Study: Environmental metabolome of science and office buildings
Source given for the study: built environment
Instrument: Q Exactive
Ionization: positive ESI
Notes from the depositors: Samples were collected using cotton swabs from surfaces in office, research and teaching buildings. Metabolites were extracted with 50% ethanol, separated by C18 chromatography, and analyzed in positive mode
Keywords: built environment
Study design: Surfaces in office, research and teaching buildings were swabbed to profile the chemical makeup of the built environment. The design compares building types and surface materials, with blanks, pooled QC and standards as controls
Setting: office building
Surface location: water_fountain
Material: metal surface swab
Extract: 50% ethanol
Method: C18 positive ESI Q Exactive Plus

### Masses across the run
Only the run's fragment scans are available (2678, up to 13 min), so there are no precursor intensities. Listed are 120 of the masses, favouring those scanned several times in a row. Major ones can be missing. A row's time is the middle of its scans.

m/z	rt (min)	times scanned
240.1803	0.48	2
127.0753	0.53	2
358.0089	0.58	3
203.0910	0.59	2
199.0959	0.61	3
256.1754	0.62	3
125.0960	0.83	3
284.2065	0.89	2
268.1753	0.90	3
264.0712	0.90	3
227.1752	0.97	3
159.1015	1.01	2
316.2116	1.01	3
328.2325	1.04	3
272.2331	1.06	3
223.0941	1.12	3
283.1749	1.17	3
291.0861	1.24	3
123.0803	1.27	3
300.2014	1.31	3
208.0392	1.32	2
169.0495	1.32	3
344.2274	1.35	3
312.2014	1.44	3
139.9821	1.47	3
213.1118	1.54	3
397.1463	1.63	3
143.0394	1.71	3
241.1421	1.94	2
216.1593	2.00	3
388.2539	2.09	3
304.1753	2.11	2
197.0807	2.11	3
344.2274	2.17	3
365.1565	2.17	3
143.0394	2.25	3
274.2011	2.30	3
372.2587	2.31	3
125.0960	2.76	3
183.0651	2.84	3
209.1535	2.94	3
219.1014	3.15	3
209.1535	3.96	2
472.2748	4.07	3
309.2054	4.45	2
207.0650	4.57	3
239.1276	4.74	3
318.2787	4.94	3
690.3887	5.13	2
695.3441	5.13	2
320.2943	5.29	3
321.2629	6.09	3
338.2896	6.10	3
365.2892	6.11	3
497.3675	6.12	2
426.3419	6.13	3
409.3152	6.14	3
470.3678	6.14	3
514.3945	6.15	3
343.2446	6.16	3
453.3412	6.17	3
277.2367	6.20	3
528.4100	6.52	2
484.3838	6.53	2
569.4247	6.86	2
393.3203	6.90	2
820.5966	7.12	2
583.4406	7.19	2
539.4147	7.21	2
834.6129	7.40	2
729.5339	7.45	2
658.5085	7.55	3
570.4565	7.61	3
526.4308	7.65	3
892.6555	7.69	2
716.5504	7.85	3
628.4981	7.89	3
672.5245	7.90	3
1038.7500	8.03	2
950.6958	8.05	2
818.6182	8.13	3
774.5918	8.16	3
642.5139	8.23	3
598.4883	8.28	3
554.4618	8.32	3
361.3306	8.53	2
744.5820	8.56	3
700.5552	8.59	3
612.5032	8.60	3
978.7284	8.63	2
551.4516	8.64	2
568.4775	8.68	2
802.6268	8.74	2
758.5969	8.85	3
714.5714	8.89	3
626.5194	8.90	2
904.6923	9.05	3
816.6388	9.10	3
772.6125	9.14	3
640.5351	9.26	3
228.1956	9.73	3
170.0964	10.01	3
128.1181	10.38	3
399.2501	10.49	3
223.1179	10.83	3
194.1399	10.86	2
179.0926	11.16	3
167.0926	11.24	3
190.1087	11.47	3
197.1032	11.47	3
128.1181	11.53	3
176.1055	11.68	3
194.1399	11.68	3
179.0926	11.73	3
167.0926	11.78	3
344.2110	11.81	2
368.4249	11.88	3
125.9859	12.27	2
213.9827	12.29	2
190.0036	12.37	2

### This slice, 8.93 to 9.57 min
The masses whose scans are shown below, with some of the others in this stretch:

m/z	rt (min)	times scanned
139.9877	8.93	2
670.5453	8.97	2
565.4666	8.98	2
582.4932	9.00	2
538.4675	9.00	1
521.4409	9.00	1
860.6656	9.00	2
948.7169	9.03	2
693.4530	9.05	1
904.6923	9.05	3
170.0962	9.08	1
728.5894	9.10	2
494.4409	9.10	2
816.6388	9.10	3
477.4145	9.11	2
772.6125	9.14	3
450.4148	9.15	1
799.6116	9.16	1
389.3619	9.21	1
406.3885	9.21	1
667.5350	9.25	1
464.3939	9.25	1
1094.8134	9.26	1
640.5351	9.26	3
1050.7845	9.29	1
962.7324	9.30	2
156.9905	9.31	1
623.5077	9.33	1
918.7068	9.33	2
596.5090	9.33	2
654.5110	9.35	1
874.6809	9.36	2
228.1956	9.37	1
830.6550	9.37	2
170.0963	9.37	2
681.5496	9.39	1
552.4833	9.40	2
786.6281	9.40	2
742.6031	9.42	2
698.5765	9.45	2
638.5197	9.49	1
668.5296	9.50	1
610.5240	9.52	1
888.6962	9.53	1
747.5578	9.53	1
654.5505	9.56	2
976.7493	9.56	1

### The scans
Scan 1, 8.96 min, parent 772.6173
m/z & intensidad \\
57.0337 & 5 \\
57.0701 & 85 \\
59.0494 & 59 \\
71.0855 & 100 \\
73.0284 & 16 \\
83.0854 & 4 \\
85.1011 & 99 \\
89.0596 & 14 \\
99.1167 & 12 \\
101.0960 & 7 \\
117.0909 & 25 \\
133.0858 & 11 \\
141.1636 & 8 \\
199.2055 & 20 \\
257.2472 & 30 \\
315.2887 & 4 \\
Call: Ion C40H86NO12+, likely [M+NH4]+ of C40H82O12; structure open.
Peaks:
- 315.2887: C19H39O3+
- 257.2472: C16H33O2+
- 199.2055: C13H27O+
- 141.1636: C10H21+
- 117.0909: C6H13O2+
- 101.0960: C6H13O+
- 99.1167: C7H15+
- 89.0596: C4H9O2+
- 85.1011: C6H13+
- 83.0854: C6H11+
- 73.0284: C3H5O2+
- 71.0855: C5H11+
- 59.0494: C3H7O+
- 57.0701: C4H9+
- 57.0337: C3H5O+
Structure candidates for C40H82O12 [M+NH4]+, most likely first:
- 12% CCCCCCCCCCCCCCOCC(C)OCC(C)OCC(C)OCC(C)OCCOCCOCCOCCOCCOCCOCCO (in silico)
- 5% CCCCCCCCCCCCOCC(C)OCC(C)OCC(C)OCC(C)OCC(C)OCC(C)OCCOCCOCCOCCOCCO
- 3% CCCCCCCCCCCCCOCC(C)OCC(C)OCC(C)OCC(C)OCC(C)OCCOCCOCCOCCOCCOCCO
- 80% other

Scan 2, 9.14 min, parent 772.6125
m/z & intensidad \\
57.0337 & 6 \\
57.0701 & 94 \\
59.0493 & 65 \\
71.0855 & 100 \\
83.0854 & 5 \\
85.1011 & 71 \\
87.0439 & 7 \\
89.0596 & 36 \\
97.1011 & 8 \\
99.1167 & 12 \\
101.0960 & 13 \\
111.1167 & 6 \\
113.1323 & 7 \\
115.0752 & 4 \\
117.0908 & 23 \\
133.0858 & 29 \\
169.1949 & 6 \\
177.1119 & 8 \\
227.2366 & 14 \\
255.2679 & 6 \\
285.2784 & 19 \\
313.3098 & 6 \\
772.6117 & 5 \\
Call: Ion C40H86NO12+, likely [M+NH4]+ of C40H82O12; structure open. Class: Organooxygen compounds.
Peaks:
- 772.6117: C40H86NO12+ precursor
- 313.3098: C20H41O2+
- 285.2784: C18H37O2+
- 255.2679: C17H35O+
- 227.2366: C15H31O+
- 177.1119: C8H17O4+
- 169.1949: C12H25+
- 117.0908: C6H13O2+
- 115.0752: C6H11O2+
- 113.1323: C8H17+
- 111.1167: C8H15+
- 101.0960: C6H13O+
- 99.1167: C7H15+
- 97.1011: C7H13+
- 89.0596: C4H9O2+
- 87.0439: C4H7O2+
- 85.1011: C6H13+
- 83.0854: C6H11+
- 71.0855: C5H11+
- 59.0493: C3H7O+
- 57.0701: C4H9+
- 57.0337: C3H5O+
Structure candidates for C40H82O12 [M+NH4]+, most likely first:
- 12% CCCCCCCCCCCCCCOCC(C)OCC(C)OCC(C)OCC(C)OCCOCCOCCOCCOCCOCCOCCO (in silico)
- 5% CCCCCCCCCCCCOCC(C)OCC(C)OCC(C)OCC(C)OCC(C)OCC(C)OCCOCCOCCOCCOCCO
- 3% CCCCCCCCCCCCCOCC(C)OCC(C)OCC(C)OCC(C)OCC(C)OCCOCCOCCOCCOCCOCCO
- 80% other

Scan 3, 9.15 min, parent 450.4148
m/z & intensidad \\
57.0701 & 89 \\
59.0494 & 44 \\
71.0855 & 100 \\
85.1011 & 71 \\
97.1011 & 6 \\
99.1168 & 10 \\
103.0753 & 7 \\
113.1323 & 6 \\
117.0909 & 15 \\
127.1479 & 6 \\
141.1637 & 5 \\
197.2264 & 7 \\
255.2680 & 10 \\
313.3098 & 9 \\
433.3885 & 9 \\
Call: Ion C25H56NO5+, likely [M+NH4]+ of C25H52O5; structure open.
Peaks:
- 433.3885: C25H53O5+ loss of NH3
- 197.2264: C14H29+
- 141.1637: C10H21+
- 127.1479: C9H19+
- 117.0909: C6H13O2+
- 113.1323: C8H17+
- 103.0753: C5H11O2+
- 99.1168: C7H15+
- 97.1011: C7H13+
- 85.1011: C6H13+
- 71.0855: C5H11+
- 59.0494: C3H7O+
- 57.0701: C4H9+
Structure candidates for C25H52O5 [M+NH4]+, most likely first:
- 19% CCCCCCCCCCCCCOCC(C)OCC(C)OCC(C)OCC(C)O (in silico)
- 81% other

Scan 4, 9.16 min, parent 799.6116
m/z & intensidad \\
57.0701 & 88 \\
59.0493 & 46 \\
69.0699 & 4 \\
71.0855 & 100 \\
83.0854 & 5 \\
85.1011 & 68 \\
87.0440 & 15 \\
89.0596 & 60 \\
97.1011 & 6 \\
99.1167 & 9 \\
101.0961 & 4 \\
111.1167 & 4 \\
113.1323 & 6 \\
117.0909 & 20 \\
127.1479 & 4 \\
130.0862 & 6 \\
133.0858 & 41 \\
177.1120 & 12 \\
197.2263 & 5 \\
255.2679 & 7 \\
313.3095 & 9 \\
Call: Best ion formula, uncertain: C42H87O13+.
Peaks:
- 313.3095: C20H41O2+
- 255.2679: C17H35O+
- 197.2263: C14H29+
- 177.1120: C8H17O4+
- 127.1479: C9H19+
- 117.0909: C6H13O2+
- 113.1323: C8H17+
- 111.1167: C8H15+
- 101.0961: C6H13O+
- 99.1167: C7H15+
- 97.1011: C7H13+
- 89.0596: C4H9O2+
- 87.0440: C4H7O2+
- 85.1011: C6H13+
- 83.0854: C6H11+
- 71.0855: C5H11+
- 69.0699: C5H9+
- 59.0493: C3H7O+
- 57.0701: C4H9+

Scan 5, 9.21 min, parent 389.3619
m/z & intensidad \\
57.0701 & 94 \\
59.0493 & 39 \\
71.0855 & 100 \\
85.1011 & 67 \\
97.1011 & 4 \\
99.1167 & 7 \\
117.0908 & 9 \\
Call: Ion C23H49O4+, likely [M+H]+ of C23H48O4; structure open.
Peaks:
- 117.0908: C6H13O2+
- 99.1167: C7H15+
- 97.1011: C7H13+
- 85.1011: C6H13+
- 71.0855: C5H11+
- 59.0493: C3H7O+
- 57.0701: C4H9+
Structure candidates for C23H48O4 [M+H]+, most likely first:
- 18% CCCCCCCCCCCCCCOCC(C)OCC(C)OCC(C)O
- 6% 2-[2-(2-tetradecoxypropoxy)propoxy]propan-1-ol, CCCCCCCCCCCCCCOC(C)COC(C)COC(C)CO
- 76% other

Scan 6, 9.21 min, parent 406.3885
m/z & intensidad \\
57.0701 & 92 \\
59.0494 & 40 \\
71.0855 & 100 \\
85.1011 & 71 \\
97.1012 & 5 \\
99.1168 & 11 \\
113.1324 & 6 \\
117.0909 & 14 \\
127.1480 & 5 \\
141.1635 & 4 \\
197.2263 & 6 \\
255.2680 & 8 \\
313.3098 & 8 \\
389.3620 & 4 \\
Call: Comes out with scan 5, and together they fit one molecule, C23H48O4, as [M+H]+ there and [M+NH4]+ here. That would make the ion C23H52NO4+.
Peaks:
- 389.3620: C23H49O4+ loss of NH3
- 313.3098: C20H41O2+
- 197.2263: C14H29+
- 141.1635: C10H21+
- 127.1480: C9H19+
- 117.0909: C6H13O2+
- 113.1324: C8H17+
- 99.1168: C7H15+
- 97.1012: C7H13+
- 85.1011: C6H13+
- 71.0855: C5H11+
- 59.0494: C3H7O+
- 57.0701: C4H9+
Structure candidates for C23H48O4 [M+NH4]+, most likely first:
- 48% CCCCCCCCCCCCCCOCC(C)OCC(C)OCC(C)O
- 4% 2-[2-(2-tetradecoxypropoxy)propoxy]propan-1-ol, CCCCCCCCCCCCCCOC(C)COC(C)COC(C)CO
- 48% other

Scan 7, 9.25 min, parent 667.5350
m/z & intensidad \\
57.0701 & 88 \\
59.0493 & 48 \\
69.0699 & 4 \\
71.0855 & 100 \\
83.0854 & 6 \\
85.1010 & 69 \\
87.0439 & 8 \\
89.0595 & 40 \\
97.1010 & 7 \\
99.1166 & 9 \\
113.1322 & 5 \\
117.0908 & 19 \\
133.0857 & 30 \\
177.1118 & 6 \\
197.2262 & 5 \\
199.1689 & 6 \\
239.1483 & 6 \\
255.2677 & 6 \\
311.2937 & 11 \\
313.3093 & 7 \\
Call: Tentatively CCCCCCCCCCCCCCCCCCOCCOCCOCCOCCOCCOCCOCCOCCOCCO or a related isomer (C36H74O10, [M+H]+). Class: Organooxygen compounds.
Peaks:
- 313.3093: C20H41O2+
- 311.2937: C20H39O2+
- 255.2677: C17H35O+
- 239.1483: C10H23O6+
- 199.1689: C12H23O2+
- 197.2262: C14H29+
- 117.0908: C6H13O2+
- 113.1322: C8H17+
- 99.1166: C7H15+
- 97.1010: C7H13+
- 87.0439: C4H7O2+
- 85.1010: C6H13+
- 83.0854: C6H11+
- 71.0855: C5H11+
- 69.0699: C5H9+
- 59.0493: C3H7O+
- 57.0701: C4H9+

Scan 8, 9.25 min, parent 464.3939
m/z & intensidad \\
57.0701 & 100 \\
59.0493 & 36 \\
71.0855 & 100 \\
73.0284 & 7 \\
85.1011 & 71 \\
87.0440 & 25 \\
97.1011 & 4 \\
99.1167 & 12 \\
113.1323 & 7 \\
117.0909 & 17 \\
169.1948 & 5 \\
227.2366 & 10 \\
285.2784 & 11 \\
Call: Ion C25H54NO6+, likely [M+NH4]+ of C25H50O6; structure open.
Peaks:
- 285.2784: C18H37O2+
- 227.2366: C15H31O+
- 169.1948: C12H25+
- 117.0909: C6H13O2+
- 113.1323: C8H17+
- 99.1167: C7H15+
- 97.1011: C7H13+
- 87.0440: C4H7O2+
- 85.1011: C6H13+
- 73.0284: C3H5O2+
- 71.0855: C5H11+
- 59.0493: C3H7O+
- 57.0701: C4H9+

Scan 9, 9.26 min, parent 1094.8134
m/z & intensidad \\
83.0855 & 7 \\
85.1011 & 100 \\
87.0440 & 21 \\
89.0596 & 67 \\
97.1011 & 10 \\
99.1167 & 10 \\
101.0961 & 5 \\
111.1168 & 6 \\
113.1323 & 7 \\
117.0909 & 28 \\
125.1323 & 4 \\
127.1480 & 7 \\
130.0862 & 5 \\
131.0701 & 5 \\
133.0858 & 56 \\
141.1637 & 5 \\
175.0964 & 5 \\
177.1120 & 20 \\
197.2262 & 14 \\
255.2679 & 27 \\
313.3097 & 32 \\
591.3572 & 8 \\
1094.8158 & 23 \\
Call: By mass alone: 141.1637 C10H21+, 131.0701 C6H11O3+, 130.0862 C6H12NO2+, 127.1480 C9H19+, 117.0909 C6H13O2+, 113.1323 C8H17+, 111.1168 C8H15+, 99.1167 C7H15+, 97.1011 C7H13+, 89.0596 C4H9O2+, 87.0440 C4H7O2+, 85.1011 C6H13+, 83.0855 C6H11+.

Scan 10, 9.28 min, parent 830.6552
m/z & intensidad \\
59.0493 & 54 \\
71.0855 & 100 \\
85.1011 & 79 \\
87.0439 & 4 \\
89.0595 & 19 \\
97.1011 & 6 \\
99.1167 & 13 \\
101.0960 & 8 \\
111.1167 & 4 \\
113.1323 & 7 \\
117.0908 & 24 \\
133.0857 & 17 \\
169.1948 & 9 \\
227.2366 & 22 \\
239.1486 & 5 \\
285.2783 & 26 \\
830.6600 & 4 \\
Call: Ion C43H92NO13+, likely [M+NH4]+ of C43H88O13; structure open.
Peaks:
- 830.6600: C43H92NO13+ precursor
- 285.2783: C18H37O2+
- 239.1486: C10H23O6+
- 227.2366: C15H31O+
- 169.1948: C12H25+
- 117.0908: C6H13O2+
- 113.1323: C8H17+
- 111.1167: C8H15+
- 101.0960: C6H13O+
- 99.1167: C7H15+
- 97.1011: C7H13+
- 89.0595: C4H9O2+
- 87.0439: C4H7O2+
- 85.1011: C6H13+
- 71.0855: C5H11+
- 59.0493: C3H7O+
Structure candidates for C43H88O13 [M+NH4]+, most likely first:
- 17% CCCCCCCCCCCCCCOCC(C)OCC(C)OCC(C)OCC(C)OCC(C)OCCOCCOCCOCCOCCOCCOCCO (in silico)
- 5% CCCCCCCCCCCCCOCC(C)OCC(C)OCC(C)OCC(C)OCC(C)OCC(C)OCCOCCOCCOCCOCCOCCO
- 78% other

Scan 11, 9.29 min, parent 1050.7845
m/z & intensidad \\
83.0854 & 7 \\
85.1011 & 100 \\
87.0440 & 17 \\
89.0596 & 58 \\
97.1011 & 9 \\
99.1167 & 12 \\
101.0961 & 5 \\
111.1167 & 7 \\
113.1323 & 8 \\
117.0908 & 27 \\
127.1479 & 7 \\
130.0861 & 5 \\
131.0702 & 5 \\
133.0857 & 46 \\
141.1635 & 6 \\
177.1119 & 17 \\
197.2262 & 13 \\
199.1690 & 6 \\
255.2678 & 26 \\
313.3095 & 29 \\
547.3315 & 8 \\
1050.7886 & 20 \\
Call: By mass alone: 141.1635 C10H21+, 127.1479 C9H19+, 117.0908 C6H13O2+, 113.1323 C8H17+, 111.1167 C8H15+, 101.0961 C6H13O+, 99.1167 C7H15+, 97.1011 C7H13+, 89.0596 C4H9O2+, 87.0440 C4H7O2+, 85.1011 C6H13+, 83.0854 C6H11+.

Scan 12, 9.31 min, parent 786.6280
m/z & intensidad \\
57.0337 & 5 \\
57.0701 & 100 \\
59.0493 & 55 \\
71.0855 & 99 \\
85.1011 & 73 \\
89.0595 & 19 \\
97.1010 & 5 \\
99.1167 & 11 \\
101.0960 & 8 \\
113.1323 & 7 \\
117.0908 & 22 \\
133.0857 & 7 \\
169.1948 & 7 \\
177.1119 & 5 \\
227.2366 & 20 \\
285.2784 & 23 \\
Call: Ion C41H88NO12+, likely [M+NH4]+ of C41H84O12; structure open.
Peaks:
- 285.2784: C18H37O2+
- 227.2366: C15H31O+
- 169.1948: C12H25+
- 117.0908: C6H13O2+
- 113.1323: C8H17+
- 101.0960: C6H13O+
- 99.1167: C7H15+
- 97.1010: C7H13+
- 85.1011: C6H13+
- 71.0855: C5H11+
- 59.0493: C3H7O+
- 57.0701: C4H9+
- 57.0337: C3H5O+
Structure candidates for C41H84O12 [M+NH4]+, most likely first:
- 9% CCCCCCCCCCCCOCC(C)OCC(C)OCC(C)OCC(C)OCC(C)OCC(C)OCC(C)OCCOCCOCCOCCO (in silico)
- 7% CCCCCCCCCCCCCCOCC(C)OCC(C)OCC(C)OCC(C)OCC(C)OCCOCCOCCOCCOCCOCCO
- 7% CCCCCCCCCCCCCOCC(C)OCC(C)OCC(C)OCC(C)OCC(C)OCC(C)OCCOCCOCCOCCOCCO
- 77% other

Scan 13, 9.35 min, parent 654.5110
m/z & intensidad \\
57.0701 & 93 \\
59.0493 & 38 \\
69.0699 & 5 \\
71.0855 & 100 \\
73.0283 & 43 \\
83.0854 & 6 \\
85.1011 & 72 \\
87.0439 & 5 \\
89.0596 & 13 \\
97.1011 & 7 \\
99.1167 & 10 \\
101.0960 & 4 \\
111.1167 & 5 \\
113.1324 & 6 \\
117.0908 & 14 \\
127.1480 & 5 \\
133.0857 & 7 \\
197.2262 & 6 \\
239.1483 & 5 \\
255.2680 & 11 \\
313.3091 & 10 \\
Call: By mass alone: 117.0908 C6H13O2+, 113.1324 C8H17+, 99.1167 C7H15+, 97.1011 C7H13+, 89.0596 C4H9O2+, 85.1011 C6H13+, 83.0854 C6H11+, 73.0283 C3H5O2+, 71.0855 C5H11+, 59.0493 C3H7O+, 57.0701 C4H9+.

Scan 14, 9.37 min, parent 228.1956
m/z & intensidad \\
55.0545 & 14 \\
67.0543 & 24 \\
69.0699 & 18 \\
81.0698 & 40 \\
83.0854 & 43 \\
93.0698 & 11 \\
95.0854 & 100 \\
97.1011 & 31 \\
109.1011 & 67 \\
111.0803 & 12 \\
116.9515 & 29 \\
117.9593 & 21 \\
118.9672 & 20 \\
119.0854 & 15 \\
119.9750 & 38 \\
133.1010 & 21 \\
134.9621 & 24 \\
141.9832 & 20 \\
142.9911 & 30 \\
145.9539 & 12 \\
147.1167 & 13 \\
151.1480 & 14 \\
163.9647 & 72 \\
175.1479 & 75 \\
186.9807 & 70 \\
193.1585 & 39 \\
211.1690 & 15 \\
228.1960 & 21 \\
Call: The ion is C13H26NO2+.
Peaks:
- 228.1960: C13H26NO2+ precursor
- 211.1690: C13H23O2+ loss of NH3
- 193.1585: C13H21O+ loss of H2O + NH3
- 175.1479: C13H19+ loss of 2 H2O + NH3
- 151.1480: C11H19+ loss of C2H7NO2
- 147.1167: C11H15+
- 119.0854: C9H11+
- 111.0803: C7H11O+
- 109.1011: C8H13+
- 97.1011: C7H13+
- 95.0854: C7H11+
- 93.0698: C7H9+
- 83.0854: C6H11+
- 81.0698: C6H9+
- 69.0699: C5H9+
- 67.0543: C5H7+
- 55.0545: C4H7+

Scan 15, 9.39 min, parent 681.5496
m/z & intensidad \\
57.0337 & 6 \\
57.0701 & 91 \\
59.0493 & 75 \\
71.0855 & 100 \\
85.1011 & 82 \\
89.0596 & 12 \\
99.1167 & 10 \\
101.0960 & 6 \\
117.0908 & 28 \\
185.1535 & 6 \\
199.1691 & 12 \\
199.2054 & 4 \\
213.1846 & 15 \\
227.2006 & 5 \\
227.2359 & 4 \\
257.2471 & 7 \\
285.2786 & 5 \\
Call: Best ion formula, uncertain: C37H77O10+. This ion alone may not settle the call.
Peaks:
- 285.2786: C18H37O2+
- 257.2471: C16H33O2+
- 227.2359: C15H31O+
- 227.2006: C14H27O2+
- 213.1846: C13H25O2+
- 199.2054: C13H27O+
- 199.1691: C12H23O2+
- 185.1535: C11H21O2+
- 117.0908: C6H13O2+
- 101.0960: C6H13O+
- 99.1167: C7H15+
- 85.1011: C6H13+
- 71.0855: C5H11+
- 59.0493: C3H7O+
- 57.0701: C4H9+
- 57.0337: C3H5O+

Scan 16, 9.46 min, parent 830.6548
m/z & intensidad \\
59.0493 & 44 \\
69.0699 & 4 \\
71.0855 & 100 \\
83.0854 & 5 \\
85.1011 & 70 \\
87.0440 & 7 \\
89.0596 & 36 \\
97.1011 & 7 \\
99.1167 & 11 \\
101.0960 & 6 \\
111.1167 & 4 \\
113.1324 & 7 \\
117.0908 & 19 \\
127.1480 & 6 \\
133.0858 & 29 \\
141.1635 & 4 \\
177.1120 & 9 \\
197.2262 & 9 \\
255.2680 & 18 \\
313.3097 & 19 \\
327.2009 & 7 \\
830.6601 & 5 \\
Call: Ion C43H92NO13+, likely [M+NH4]+ of C43H88O13; structure open.
Peaks:
- 830.6601: C43H92NO13+ precursor
- 327.2009: C14H31O8+
- 313.3097: C20H41O2+
- 255.2680: C17H35O+
- 197.2262: C14H29+
- 177.1120: C8H17O4+
- 141.1635: C10H21+
- 127.1480: C9H19+
- 117.0908: C6H13O2+
- 113.1324: C8H17+
- 111.1167: C8H15+
- 101.0960: C6H13O+
- 99.1167: C7H15+
- 97.1011: C7H13+
- 89.0596: C4H9O2+
- 87.0440: C4H7O2+
- 85.1011: C6H13+
- 83.0854: C6H11+
- 71.0855: C5H11+
- 69.0699: C5H9+
- 59.0493: C3H7O+
Structure candidates for C43H88O13 [M+NH4]+, most likely first:
- 17% CCCCCCCCCCCCCCOCC(C)OCC(C)OCC(C)OCC(C)OCC(C)OCCOCCOCCOCCOCCOCCOCCO (in silico)
- 5% CCCCCCCCCCCCCOCC(C)OCC(C)OCC(C)OCC(C)OCC(C)OCC(C)OCCOCCOCCOCCOCCOCCO
- 78% other

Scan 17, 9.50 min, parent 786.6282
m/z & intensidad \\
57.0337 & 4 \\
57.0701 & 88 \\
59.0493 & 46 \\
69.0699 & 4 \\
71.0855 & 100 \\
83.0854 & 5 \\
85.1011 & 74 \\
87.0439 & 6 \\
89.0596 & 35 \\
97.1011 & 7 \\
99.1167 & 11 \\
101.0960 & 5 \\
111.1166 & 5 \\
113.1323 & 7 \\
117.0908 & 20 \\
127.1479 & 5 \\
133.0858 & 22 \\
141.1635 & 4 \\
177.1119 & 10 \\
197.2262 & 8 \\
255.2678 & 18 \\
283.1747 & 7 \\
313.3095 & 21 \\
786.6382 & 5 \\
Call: Ion C41H88NO12+, likely [M+NH4]+ of C41H84O12; structure open.
Peaks:
- 786.6382: C41H88NO12+ precursor
- 313.3095: C20H41O2+
- 283.1747: C12H27O7+
- 255.2678: C17H35O+
- 197.2262: C14H29+
- 141.1635: C10H21+
- 127.1479: C9H19+
- 117.0908: C6H13O2+
- 113.1323: C8H17+
- 111.1166: C8H15+
- 101.0960: C6H13O+
- 99.1167: C7H15+
- 97.1011: C7H13+
- 87.0439: C4H7O2+
- 85.1011: C6H13+
- 83.0854: C6H11+
- 71.0855: C5H11+
- 69.0699: C5H9+
- 59.0493: C3H7O+
- 57.0701: C4H9+
- 57.0337: C3H5O+
Structure candidates for C41H84O12 [M+NH4]+, most likely first:
- 9% CCCCCCCCCCCCOCC(C)OCC(C)OCC(C)OCC(C)OCC(C)OCC(C)OCC(C)OCCOCCOCCOCCO (in silico)
- 7% CCCCCCCCCCCCCCOCC(C)OCC(C)OCC(C)OCC(C)OCC(C)OCCOCCOCCOCCOCCOCCO
- 7% CCCCCCCCCCCCCOCC(C)OCC(C)OCC(C)OCC(C)OCC(C)OCC(C)OCCOCCOCCOCCOCCO
- 77% other

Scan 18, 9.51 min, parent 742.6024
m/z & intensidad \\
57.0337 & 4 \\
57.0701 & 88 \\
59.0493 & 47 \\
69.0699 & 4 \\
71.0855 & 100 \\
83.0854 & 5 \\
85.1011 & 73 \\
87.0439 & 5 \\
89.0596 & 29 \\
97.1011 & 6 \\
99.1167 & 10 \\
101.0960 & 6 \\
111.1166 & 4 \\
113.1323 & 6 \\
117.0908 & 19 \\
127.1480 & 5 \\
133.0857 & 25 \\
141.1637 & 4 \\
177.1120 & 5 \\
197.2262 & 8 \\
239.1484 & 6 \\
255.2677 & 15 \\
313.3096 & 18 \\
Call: Ion C39H84NO11+, likely [M+NH4]+ of C39H80O11; structure open.
Peaks:
- 313.3096: C20H41O2+
- 255.2677: C17H35O+
- 239.1484: C10H23O6+
- 197.2262: C14H29+
- 141.1637: C10H21+
- 127.1480: C9H19+
- 117.0908: C6H13O2+
- 113.1323: C8H17+
- 111.1166: C8H15+
- 101.0960: C6H13O+
- 99.1167: C7H15+
- 97.1011: C7H13+
- 87.0439: C4H7O2+
- 85.1011: C6H13+
- 83.0854: C6H11+
- 71.0855: C5H11+
- 69.0699: C5H9+
- 59.0493: C3H7O+
- 57.0701: C4H9+
- 57.0337: C3H5O+
Structure candidates for C39H80O11 [M+NH4]+, most likely first:
- 5% CCCCCCCCCCCCOCCOCCOCCOCCOCCOCCOCCOCCOCCOCCOCCCCCCC
- 5% CCCCCCCCCCCCOCCOCCOCCOCC(C)OCC(C)OCC(C)OCC(C)OCC(C)OCC(C)OCC(C)O (in silico)
- 3% CCCCCCCCCCCCOCC(C)OCC(C)OCC(C)OCC(C)OCC(C)OCC(C)OCC(C)OCCOCCOCCO (in silico)
- 87% other

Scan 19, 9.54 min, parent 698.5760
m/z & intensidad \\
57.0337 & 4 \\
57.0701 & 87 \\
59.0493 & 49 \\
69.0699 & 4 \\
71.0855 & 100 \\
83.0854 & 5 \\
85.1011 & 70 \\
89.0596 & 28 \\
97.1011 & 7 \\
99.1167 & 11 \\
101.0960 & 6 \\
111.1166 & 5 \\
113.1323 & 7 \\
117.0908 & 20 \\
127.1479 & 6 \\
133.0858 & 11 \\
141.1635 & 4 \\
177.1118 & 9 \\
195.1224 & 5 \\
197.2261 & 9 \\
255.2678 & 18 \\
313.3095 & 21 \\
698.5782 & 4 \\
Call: Tentatively CCCCCCCCCCCCCCOCC(C)OCC(C)OCC(C)OCC(C)OCC(C)OCCOCCOCCOCCO or a related isomer (C37H76O10, [M+NH4]+).
Peaks:
- 698.5782: C37H80NO10+ precursor
- 313.3095: C20H41O2+
- 255.2678: C17H35O+
- 197.2261: C14H29+
- 195.1224: C8H19O5+
- 141.1635: C10H21+
- 127.1479: C9H19+
- 117.0908: C6H13O2+
- 113.1323: C8H17+
- 111.1166: C8H15+
- 101.0960: C6H13O+
- 99.1167: C7H15+
- 97.1011: C7H13+
- 85.1011: C6H13+
- 83.0854: C6H11+
- 71.0855: C5H11+
- 69.0699: C5H9+
- 59.0493: C3H7O+
- 57.0701: C4H9+
- 57.0337: C3H5O+

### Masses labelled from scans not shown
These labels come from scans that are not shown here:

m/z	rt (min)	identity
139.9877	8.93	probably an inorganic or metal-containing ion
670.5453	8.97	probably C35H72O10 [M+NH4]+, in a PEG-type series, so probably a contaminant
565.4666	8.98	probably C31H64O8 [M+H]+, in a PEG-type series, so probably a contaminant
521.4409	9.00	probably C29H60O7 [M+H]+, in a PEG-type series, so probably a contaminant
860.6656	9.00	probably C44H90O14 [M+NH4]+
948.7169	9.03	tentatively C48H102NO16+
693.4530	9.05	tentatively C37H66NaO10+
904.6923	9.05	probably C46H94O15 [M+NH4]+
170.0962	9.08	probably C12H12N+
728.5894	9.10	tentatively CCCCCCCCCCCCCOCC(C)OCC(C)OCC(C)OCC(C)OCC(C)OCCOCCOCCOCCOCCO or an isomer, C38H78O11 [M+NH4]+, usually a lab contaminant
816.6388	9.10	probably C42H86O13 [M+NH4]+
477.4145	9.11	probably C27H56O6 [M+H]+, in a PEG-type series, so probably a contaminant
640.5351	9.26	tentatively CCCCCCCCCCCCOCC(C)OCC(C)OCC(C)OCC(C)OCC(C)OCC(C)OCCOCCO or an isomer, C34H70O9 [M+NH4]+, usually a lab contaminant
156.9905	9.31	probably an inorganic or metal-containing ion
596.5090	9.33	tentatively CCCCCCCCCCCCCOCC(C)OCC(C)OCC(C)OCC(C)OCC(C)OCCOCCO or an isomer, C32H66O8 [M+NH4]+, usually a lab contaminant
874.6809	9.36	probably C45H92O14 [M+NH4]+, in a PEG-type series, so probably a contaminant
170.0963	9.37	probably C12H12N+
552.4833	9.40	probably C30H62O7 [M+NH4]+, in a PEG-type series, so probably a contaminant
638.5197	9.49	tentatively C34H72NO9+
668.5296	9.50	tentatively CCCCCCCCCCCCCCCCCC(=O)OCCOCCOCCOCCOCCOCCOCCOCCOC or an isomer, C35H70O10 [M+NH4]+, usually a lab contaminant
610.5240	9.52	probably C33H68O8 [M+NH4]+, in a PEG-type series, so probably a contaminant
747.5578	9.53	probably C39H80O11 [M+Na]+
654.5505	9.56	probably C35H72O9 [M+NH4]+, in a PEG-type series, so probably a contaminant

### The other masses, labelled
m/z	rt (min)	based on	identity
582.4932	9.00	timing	probably [M+NH4]+ of the molecule that gives 565.4666 (C31H64O8), in a PEG-type series, so probably a contaminant
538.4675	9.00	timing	probably [M+NH4]+ of the molecule that gives 521.4409 (C29H60O7), in a PEG-type series, so probably a contaminant
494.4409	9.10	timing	probably [M+NH4]+ of the molecule that gives 477.4145 (C27H56O6), in a PEG-type series, so probably a contaminant
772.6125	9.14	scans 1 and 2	probably C40H82O12 [M+NH4]+
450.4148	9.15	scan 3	probably C25H52O5 [M+NH4]+, in a PEG-type series, so probably a contaminant
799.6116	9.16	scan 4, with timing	probably [M+H]+ of the molecule that gives 816.6388 (C42H86O13)
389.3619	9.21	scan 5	probably C23H48O4 [M+H]+, in a PEG-type series, so probably a contaminant
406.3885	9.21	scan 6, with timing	probably [M+NH4]+ of the molecule that gives 389.3619 (C23H48O4), in a PEG-type series, so probably a contaminant
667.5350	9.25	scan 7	tentatively CCCCCCCCCCCCCCCCCCOCCOCCOCCOCCOCCOCCOCCOCCOCCO or an isomer, C36H74O10 [M+H]+, usually a lab contaminant
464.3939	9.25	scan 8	probably C25H50O6 [M+NH4]+
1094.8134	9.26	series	probably a PEG-type polymer or detergent, in a series 44.026 Da apart in neutral mass
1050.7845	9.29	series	probably a PEG-type polymer or detergent, in a series 44.026 Da apart in neutral mass
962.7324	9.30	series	probably a PEG-type polymer or detergent, in a series 44.026 Da apart in neutral mass
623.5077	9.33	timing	probably [M+H]+ of the molecule that gives 640.5351 (C34H70O9), usually a lab contaminant
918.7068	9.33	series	probably a PEG-type polymer or detergent, in a series 44.026 Da apart in neutral mass
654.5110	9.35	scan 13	unknown
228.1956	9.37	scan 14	C13H26NO2+
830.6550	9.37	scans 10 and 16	probably C43H88O13 [M+NH4]+, in a PEG-type series, so probably a contaminant
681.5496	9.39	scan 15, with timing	probably [M+H]+ of the molecule that gives 698.5765 (C37H76O10), usually a lab contaminant
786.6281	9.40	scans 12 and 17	probably C41H84O12 [M+NH4]+, in a PEG-type series, so probably a contaminant
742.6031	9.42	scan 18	probably C39H80O11 [M+NH4]+, in a PEG-type series, so probably a contaminant
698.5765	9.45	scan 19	tentatively CCCCCCCCCCCCCCOCC(C)OCC(C)OCC(C)OCC(C)OCC(C)OCCOCCOCCOCCO or an isomer, C37H76O10 [M+NH4]+, usually a lab contaminant
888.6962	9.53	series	probably a PEG-type polymer or detergent, in a series 44.026 Da apart in neutral mass
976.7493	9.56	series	probably a PEG-type polymer or detergent, in a series 44.026 Da apart in neutral mass

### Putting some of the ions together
- At 8.98 min, 2 masses probably come from one molecule, C31H64O8, in a PEG-type series, so probably a contaminant: 565.4666 [M+H]+ and 582.4932 [M+NH4]+.
- At 9.00 min, 2 masses probably come from one molecule, C29H60O7, in a PEG-type series, so probably a contaminant: 521.4409 [M+H]+ and 538.4675 [M+NH4]+.
- At 9.10 min, 2 masses probably come from one molecule, C42H86O13: 816.6388 [M+NH4]+ and 799.6116 [M+H]+.
- At 9.11 min, 2 masses probably come from one molecule, C27H56O6, in a PEG-type series, so probably a contaminant: 477.4145 [M+H]+ and 494.4409 [M+NH4]+.
- At 9.21 min, 2 masses probably come from one molecule, C23H48O4, in a PEG-type series, so probably a contaminant: 389.3619 [M+H]+ and 406.3885 [M+NH4]+.
- At 9.26 min, 2 masses probably come from one molecule, tentatively CCCCCCCCCCCCOCC(C)OCC(C)OCC(C)OCC(C)OCC(C)OCC(C)OCCOCCO or an isomer (C34H70O9), usually a lab contaminant: 640.5351 [M+NH4]+ and 623.5077 [M+H]+.
- At 9.45 min, 2 masses probably come from one molecule, tentatively CCCCCCCCCCCCCCOCC(C)OCC(C)OCC(C)OCC(C)OCC(C)OCCOCCOCCOCCO or an isomer (C37H76O10), usually a lab contaminant: 698.5765 [M+NH4]+ and 681.5496 [M+H]+.